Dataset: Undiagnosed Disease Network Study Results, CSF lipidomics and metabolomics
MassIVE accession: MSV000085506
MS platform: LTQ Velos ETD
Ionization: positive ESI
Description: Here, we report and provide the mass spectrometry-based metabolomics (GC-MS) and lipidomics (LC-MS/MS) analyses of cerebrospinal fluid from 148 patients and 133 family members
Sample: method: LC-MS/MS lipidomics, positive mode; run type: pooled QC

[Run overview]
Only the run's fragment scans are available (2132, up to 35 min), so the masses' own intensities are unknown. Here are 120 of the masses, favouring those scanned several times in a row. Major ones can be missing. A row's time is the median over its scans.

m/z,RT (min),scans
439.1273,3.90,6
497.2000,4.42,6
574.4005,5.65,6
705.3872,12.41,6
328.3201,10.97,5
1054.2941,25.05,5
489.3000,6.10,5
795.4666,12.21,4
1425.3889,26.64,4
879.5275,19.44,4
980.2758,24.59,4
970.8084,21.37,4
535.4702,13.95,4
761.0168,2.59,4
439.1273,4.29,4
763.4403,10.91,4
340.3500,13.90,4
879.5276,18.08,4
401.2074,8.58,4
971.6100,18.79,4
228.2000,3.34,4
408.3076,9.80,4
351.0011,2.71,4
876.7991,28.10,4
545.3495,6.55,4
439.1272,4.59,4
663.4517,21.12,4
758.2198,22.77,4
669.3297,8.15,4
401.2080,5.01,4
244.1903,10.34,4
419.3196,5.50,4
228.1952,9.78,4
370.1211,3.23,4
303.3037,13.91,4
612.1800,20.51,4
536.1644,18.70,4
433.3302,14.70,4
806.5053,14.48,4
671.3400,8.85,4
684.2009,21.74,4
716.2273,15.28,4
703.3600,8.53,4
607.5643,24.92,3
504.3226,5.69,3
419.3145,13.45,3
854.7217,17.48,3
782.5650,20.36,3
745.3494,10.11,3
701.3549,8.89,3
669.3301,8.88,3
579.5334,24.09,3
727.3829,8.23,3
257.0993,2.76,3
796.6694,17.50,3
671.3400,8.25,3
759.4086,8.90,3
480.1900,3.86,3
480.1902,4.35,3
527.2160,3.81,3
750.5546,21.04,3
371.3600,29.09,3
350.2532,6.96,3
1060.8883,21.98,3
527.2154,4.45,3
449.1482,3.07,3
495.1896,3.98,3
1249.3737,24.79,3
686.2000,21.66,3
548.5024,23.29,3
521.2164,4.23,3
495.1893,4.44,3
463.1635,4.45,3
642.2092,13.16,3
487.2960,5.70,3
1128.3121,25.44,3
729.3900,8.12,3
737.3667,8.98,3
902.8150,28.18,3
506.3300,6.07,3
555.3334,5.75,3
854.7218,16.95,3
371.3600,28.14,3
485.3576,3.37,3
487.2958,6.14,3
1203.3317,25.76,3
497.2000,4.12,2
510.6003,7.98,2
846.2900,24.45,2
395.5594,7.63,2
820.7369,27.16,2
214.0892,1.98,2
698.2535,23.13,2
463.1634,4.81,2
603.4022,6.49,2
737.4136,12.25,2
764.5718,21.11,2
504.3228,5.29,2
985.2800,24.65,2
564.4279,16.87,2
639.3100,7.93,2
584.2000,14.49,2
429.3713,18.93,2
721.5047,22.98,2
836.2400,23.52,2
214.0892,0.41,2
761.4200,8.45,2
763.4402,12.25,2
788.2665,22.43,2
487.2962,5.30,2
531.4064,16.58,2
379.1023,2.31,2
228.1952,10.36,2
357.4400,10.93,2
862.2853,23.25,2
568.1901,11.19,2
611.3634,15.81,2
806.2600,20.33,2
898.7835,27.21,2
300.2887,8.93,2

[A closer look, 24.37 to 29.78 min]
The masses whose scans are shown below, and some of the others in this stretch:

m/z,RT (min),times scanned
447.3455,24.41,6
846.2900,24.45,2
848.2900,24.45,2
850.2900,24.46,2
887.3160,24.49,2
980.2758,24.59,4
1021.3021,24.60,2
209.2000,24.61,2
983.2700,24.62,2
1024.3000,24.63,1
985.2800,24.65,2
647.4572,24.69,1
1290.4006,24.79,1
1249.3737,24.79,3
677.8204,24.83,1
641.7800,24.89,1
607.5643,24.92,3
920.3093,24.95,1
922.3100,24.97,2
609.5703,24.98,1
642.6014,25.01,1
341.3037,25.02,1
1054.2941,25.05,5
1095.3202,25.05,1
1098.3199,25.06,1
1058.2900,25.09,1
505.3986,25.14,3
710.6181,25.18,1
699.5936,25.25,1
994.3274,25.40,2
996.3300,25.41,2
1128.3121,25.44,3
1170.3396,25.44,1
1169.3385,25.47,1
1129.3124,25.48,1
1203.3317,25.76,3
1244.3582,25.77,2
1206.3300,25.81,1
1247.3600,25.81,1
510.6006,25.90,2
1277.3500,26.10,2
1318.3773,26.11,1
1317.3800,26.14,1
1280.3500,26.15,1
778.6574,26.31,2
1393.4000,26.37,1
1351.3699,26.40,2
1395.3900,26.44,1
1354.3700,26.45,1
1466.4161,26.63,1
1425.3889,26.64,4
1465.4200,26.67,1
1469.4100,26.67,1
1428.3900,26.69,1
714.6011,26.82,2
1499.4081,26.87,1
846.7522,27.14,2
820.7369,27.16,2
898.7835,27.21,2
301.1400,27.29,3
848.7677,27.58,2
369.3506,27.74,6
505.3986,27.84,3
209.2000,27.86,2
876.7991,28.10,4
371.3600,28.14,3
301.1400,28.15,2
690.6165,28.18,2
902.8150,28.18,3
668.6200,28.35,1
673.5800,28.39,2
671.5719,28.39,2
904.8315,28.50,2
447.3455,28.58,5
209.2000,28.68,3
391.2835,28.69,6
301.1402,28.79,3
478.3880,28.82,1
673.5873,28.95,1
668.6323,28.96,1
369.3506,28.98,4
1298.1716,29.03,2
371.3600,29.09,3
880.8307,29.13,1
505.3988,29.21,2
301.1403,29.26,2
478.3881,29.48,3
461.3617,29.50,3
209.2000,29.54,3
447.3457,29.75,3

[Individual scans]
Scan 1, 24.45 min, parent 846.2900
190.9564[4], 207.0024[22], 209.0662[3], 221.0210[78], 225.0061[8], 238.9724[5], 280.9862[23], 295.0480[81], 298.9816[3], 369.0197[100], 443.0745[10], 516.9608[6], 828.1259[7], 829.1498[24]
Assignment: Likely siloxane background ion. A better scan would help confirm this.

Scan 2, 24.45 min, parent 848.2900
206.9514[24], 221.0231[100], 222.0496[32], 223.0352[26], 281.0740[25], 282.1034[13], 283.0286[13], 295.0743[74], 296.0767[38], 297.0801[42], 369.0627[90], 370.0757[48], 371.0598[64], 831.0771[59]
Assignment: Likely siloxane background ion. A better scan would help confirm this.

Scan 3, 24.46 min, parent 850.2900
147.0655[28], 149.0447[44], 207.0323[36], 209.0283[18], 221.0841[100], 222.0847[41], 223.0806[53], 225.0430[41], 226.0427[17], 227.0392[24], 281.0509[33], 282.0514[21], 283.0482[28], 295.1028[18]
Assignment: By mass alone: 149.0447 C5H9O5+, 147.0655 C6H11O4+.

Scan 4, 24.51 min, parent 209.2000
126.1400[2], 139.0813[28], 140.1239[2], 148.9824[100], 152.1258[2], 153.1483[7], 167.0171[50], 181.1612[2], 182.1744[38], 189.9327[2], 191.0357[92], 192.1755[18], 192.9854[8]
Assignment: Tentative composition C13H25N2+. A better scan would help confirm this. Much of the strong signal is not assigned to this ion.

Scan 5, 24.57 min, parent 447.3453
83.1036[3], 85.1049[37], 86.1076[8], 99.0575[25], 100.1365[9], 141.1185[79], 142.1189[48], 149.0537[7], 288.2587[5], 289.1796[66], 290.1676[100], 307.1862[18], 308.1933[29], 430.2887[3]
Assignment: Tentative composition C28H47O4+. Much of the strong signal is not assigned to this ion.

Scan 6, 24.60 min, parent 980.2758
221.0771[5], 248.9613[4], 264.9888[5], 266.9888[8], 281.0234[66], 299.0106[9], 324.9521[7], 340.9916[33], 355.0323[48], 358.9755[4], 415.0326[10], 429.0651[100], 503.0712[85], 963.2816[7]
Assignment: Likely siloxane background ion. A better scan would help confirm this.

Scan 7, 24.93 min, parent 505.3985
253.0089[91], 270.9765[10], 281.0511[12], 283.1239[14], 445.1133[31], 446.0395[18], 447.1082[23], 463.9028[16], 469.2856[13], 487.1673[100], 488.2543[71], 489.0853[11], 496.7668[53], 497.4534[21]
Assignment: Tentative composition C30H53N2O4+. A better scan would help confirm this. Much of the strong signal is not assigned to this ion.

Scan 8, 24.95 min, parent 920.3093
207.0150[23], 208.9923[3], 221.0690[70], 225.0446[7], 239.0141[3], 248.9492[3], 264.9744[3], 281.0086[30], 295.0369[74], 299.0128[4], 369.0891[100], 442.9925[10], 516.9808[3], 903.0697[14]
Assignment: Likely siloxane background ion. A better scan would help confirm this.

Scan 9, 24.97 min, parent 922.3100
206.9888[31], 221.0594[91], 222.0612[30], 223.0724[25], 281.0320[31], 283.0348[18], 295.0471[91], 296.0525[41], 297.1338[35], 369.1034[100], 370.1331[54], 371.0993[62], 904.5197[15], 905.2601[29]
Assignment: Likely siloxane background ion. A better scan would help confirm this.

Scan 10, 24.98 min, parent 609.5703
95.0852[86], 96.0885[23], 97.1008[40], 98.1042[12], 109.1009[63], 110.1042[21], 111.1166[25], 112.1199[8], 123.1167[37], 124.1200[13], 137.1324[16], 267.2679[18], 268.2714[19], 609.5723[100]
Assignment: By mass alone: 137.1324 C10H17+, 123.1167 C9H15+, 111.1166 C8H15+, 109.1009 C8H13+, 97.1008 C7H13+, 95.0852 C7H11+. Ranked ion formulas (unconfirmed): C41H73N2O+ 0.34.

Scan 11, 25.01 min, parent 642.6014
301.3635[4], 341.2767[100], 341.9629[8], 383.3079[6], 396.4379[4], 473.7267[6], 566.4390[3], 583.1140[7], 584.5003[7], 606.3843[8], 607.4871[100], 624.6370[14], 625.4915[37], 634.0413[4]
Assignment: Tentative composition C39H80NO5+.

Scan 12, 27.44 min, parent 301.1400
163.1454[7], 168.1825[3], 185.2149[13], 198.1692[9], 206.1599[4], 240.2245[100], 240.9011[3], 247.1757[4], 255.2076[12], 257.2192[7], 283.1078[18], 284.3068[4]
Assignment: Composition C16H22NaO4+; not identified further. A better scan would help confirm this.

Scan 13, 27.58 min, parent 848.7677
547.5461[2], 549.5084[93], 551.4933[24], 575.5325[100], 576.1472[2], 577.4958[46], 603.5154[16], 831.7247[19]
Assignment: Composition C53H102NO6+; not identified further. A better scan would help confirm this.

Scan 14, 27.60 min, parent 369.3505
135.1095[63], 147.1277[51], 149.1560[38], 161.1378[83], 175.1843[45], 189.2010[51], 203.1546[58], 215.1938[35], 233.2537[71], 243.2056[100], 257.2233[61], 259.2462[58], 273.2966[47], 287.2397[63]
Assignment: Tentative composition C27H45+. A better scan would help confirm this. Much of the strong signal is not assigned to this ion.

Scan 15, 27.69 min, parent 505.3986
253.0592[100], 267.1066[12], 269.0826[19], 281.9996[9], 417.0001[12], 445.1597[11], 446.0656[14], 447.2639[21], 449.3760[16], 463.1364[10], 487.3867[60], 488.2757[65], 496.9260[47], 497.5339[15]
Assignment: Tentative composition C30H53N2O4+.

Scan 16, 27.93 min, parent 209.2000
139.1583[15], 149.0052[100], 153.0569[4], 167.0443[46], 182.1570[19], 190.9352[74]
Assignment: Tentative composition C13H25N2+. A better scan would help confirm this. Much of the strong signal is not assigned to this ion.

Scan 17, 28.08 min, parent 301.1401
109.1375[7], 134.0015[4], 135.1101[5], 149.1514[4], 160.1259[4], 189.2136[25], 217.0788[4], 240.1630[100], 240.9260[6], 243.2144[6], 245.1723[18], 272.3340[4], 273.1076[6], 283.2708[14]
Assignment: Composition C16H22NaO4+; not identified further. This ion alone may not settle the call.

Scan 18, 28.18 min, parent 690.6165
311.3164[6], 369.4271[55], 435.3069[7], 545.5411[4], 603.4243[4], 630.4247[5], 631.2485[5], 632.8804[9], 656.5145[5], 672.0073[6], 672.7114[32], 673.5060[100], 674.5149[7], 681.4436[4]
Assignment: Tentative composition C47H80NO2+. A better scan would help confirm this.

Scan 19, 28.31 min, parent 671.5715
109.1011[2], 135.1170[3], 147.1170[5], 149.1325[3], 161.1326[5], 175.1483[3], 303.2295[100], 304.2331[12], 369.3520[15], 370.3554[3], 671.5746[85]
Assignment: Tentatively the lipid CE 18:2 (C45H76O2, [M+Na]+).
Peak assignments: 147.1170: C11H15+; 161.1326: C12H17+; 303.2295: C18H32NaO2+; 369.3520: C27H45+; 671.5746: C45H76NaO2+ (precursor)

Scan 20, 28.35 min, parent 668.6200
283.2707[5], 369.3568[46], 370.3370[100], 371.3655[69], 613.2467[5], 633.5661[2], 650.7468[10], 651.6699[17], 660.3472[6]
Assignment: Tentative composition C41H82NO5+. A better scan would help confirm this. Much of the strong signal is not assigned to this ion.

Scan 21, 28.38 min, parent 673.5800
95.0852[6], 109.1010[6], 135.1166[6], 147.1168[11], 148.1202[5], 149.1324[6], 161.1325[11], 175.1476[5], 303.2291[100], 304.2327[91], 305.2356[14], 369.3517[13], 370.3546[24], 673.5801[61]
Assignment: By mass alone: 161.1325 C12H17+, 149.1324 C11H17+, 147.1168 C11H15+, 135.1166 C10H15+, 109.1010 C8H13+, 95.0852 C7H11+.

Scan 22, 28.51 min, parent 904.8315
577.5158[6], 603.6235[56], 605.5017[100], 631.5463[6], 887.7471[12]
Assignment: Tentative composition C57H110NO6+. Class: Glycerolipids.
Peak assignments: 605.5017: C37H67NO5+•

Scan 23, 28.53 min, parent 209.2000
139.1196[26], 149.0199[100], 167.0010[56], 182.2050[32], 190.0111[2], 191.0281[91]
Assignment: Tentative composition C13H25N2+. A better scan would help confirm this. Much of the strong signal is not assigned to this ion.

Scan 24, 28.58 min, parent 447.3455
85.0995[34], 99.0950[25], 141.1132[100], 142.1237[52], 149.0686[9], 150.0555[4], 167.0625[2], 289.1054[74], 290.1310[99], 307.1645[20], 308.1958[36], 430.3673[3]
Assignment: Tentative composition C28H47O4+. A better scan would help confirm this. Much of the strong signal is not assigned to this ion.

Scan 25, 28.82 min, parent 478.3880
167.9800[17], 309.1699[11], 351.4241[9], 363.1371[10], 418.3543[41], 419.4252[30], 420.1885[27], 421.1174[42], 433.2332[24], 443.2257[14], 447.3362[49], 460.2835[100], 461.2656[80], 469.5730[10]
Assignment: Tentative composition C29H52NO4+. Much of the strong signal is not assigned to this ion.

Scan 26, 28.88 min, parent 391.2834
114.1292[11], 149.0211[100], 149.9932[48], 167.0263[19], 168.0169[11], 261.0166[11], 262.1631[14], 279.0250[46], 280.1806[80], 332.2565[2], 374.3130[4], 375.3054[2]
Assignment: Tentative composition C24H39O4+. A better scan would help confirm this. Much of the strong signal is not assigned to this ion.

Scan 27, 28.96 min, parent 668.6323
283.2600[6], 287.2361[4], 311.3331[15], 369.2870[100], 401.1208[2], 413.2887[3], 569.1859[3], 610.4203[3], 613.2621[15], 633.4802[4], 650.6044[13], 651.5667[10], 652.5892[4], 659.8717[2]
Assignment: Composition C45H82NO2+; not identified further. A better scan would help confirm this. Much of the strong signal is not assigned to this ion.

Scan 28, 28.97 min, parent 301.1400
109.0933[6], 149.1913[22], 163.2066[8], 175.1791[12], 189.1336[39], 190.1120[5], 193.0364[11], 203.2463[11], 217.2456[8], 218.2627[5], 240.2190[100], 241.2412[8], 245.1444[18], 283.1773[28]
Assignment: Composition C16H22NaO4+; not identified further. This ion alone may not settle the call.

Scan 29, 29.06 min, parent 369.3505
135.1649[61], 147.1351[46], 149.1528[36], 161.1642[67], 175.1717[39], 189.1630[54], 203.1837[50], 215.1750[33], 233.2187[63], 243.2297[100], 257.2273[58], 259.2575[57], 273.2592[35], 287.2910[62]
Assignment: Tentative composition C27H45+. A better scan would help confirm this. Much of the strong signal is not assigned to this ion.

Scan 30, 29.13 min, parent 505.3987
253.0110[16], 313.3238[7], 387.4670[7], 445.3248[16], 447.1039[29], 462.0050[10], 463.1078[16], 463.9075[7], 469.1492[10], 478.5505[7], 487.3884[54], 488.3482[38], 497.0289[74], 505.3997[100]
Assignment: Tentative composition C30H53N2O4+. A better scan would help confirm this.

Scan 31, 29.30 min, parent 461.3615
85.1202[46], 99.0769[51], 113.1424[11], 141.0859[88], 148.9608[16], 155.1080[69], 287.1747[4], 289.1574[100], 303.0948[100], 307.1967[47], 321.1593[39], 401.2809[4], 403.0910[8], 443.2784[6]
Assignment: Tentative composition C29H49O4+. This ion alone may not settle the call. Much of the strong signal is not assigned to this ion.

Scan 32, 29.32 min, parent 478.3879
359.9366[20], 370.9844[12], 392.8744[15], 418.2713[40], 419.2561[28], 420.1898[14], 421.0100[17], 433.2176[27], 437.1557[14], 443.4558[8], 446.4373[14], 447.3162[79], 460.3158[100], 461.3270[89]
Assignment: Tentative composition C29H52NO4+. Much of the strong signal is not assigned to this ion.

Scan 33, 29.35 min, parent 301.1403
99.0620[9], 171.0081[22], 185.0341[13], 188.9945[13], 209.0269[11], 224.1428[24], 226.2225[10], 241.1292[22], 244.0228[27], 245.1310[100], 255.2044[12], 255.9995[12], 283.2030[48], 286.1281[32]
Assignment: Composition C16H22NaO4+; not identified further. This ion alone may not settle the call.

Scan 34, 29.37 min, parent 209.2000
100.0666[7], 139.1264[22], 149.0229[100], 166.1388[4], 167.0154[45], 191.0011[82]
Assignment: Likely siloxane background ion. A better scan would help confirm this.

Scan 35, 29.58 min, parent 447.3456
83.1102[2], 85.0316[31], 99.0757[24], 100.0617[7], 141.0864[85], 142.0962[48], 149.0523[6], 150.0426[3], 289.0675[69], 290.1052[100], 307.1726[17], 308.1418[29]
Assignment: Tentative composition C28H47O4+. Much of the strong signal is not assigned to this ion.

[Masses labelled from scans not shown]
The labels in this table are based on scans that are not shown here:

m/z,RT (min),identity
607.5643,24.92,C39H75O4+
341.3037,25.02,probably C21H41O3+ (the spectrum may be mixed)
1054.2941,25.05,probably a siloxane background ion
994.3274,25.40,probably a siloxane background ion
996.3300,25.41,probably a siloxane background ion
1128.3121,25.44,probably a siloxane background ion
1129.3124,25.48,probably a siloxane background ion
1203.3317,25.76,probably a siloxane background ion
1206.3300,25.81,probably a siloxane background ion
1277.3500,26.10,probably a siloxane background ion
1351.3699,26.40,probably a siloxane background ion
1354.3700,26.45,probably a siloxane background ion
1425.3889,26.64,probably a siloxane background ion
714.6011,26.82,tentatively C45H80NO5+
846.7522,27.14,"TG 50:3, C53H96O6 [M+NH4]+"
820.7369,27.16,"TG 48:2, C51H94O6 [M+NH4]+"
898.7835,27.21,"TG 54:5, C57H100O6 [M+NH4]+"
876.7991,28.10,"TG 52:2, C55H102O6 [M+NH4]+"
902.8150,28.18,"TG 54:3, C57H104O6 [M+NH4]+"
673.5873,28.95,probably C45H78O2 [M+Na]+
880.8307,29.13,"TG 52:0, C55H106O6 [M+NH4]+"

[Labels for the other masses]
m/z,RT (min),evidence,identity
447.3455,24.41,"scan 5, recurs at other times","tentatively C28H47O4+ (the spectrum may be mixed) (perhaps background, or a peak's tail)"
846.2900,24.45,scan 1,probably a siloxane background ion
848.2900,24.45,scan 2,probably a siloxane background ion
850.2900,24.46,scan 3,no label
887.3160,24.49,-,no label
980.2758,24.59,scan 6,probably a siloxane background ion
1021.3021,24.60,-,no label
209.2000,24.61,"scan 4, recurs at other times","tentatively C13H25N2+ (the spectrum may be mixed) (perhaps background, or a peak's tail)"
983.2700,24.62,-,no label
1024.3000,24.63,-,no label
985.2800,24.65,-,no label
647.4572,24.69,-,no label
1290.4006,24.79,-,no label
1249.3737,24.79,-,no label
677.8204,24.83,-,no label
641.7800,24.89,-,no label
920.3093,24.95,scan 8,probably a siloxane background ion
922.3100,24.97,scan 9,probably a siloxane background ion
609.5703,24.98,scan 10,no label
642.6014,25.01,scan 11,tentatively C39H80NO5+
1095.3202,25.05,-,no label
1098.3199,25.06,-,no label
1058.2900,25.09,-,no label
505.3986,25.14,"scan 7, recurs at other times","tentatively C30H53N2O4+ (the spectrum may be mixed) (perhaps background, or a peak's tail)"
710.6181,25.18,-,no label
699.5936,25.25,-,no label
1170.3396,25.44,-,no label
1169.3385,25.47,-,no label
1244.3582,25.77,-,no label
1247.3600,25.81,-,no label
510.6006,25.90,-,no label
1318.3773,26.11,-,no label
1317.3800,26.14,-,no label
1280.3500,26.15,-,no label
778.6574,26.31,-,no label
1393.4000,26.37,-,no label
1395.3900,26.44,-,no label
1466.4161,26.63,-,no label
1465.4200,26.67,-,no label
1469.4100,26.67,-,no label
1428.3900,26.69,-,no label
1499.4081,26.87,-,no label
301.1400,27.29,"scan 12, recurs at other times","probably C16H22NaO4+ (perhaps background, or a peak's tail)"
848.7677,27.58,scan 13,probably C53H102NO6+
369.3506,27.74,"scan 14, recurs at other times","tentatively C27H45+ (the spectrum may be mixed) (perhaps background, or a peak's tail)"
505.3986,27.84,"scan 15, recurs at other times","tentatively C30H53N2O4+ (perhaps background, or a peak's tail)"
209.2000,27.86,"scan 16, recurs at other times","tentatively C13H25N2+ (the spectrum may be mixed) (perhaps background, or a peak's tail)"
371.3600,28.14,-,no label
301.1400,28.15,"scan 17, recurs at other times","probably C16H22NaO4+ (perhaps background, or a peak's tail)"
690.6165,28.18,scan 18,tentatively C47H80NO2+
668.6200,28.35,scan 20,tentatively C41H82NO5+ (the spectrum may be mixed)
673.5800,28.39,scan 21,no label
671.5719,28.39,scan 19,"tentatively CE 18:2, C45H76O2 [M+Na]+"
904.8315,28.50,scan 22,tentatively C57H110NO6+
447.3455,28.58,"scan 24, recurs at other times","tentatively C28H47O4+ (the spectrum may be mixed) (perhaps background, or a peak's tail)"
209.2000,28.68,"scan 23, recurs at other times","tentatively C13H25N2+ (the spectrum may be mixed) (perhaps background, or a peak's tail)"
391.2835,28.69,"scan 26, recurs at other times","tentatively C24H39O4+ (the spectrum may be mixed) (perhaps background, or a peak's tail)"
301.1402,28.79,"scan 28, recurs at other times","probably C16H22NaO4+ (perhaps background, or a peak's tail)"
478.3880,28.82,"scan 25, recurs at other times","tentatively C29H52NO4+ (the spectrum may be mixed) (perhaps background, or a peak's tail)"
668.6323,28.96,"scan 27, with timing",probably [M+NH4]+ of the molecule that gives 673.5873 (C45H78O2)
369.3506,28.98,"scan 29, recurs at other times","tentatively C27H45+ (the spectrum may be mixed) (perhaps background, or a peak's tail)"
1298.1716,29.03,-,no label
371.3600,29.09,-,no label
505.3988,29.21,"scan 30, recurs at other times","tentatively C30H53N2O4+ (perhaps background, or a peak's tail)"
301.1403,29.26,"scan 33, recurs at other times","probably C16H22NaO4+ (perhaps background, or a peak's tail)"
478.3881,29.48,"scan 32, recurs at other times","tentatively C29H52NO4+ (the spectrum may be mixed) (perhaps background, or a peak's tail)"
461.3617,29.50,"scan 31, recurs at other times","tentatively C29H49O4+ (the spectrum may be mixed) (perhaps background, or a peak's tail)"
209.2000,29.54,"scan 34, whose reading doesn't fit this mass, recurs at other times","no label (perhaps background, or a peak's tail)"
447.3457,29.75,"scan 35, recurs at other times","tentatively C28H47O4+ (the spectrum may be mixed) (perhaps background, or a peak's tail)"

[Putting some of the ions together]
- At 28.95 min, 2 masses probably come from one molecule, C45H78O2: 673.5873 [M+Na]+ and 668.6323 [M+NH4]+.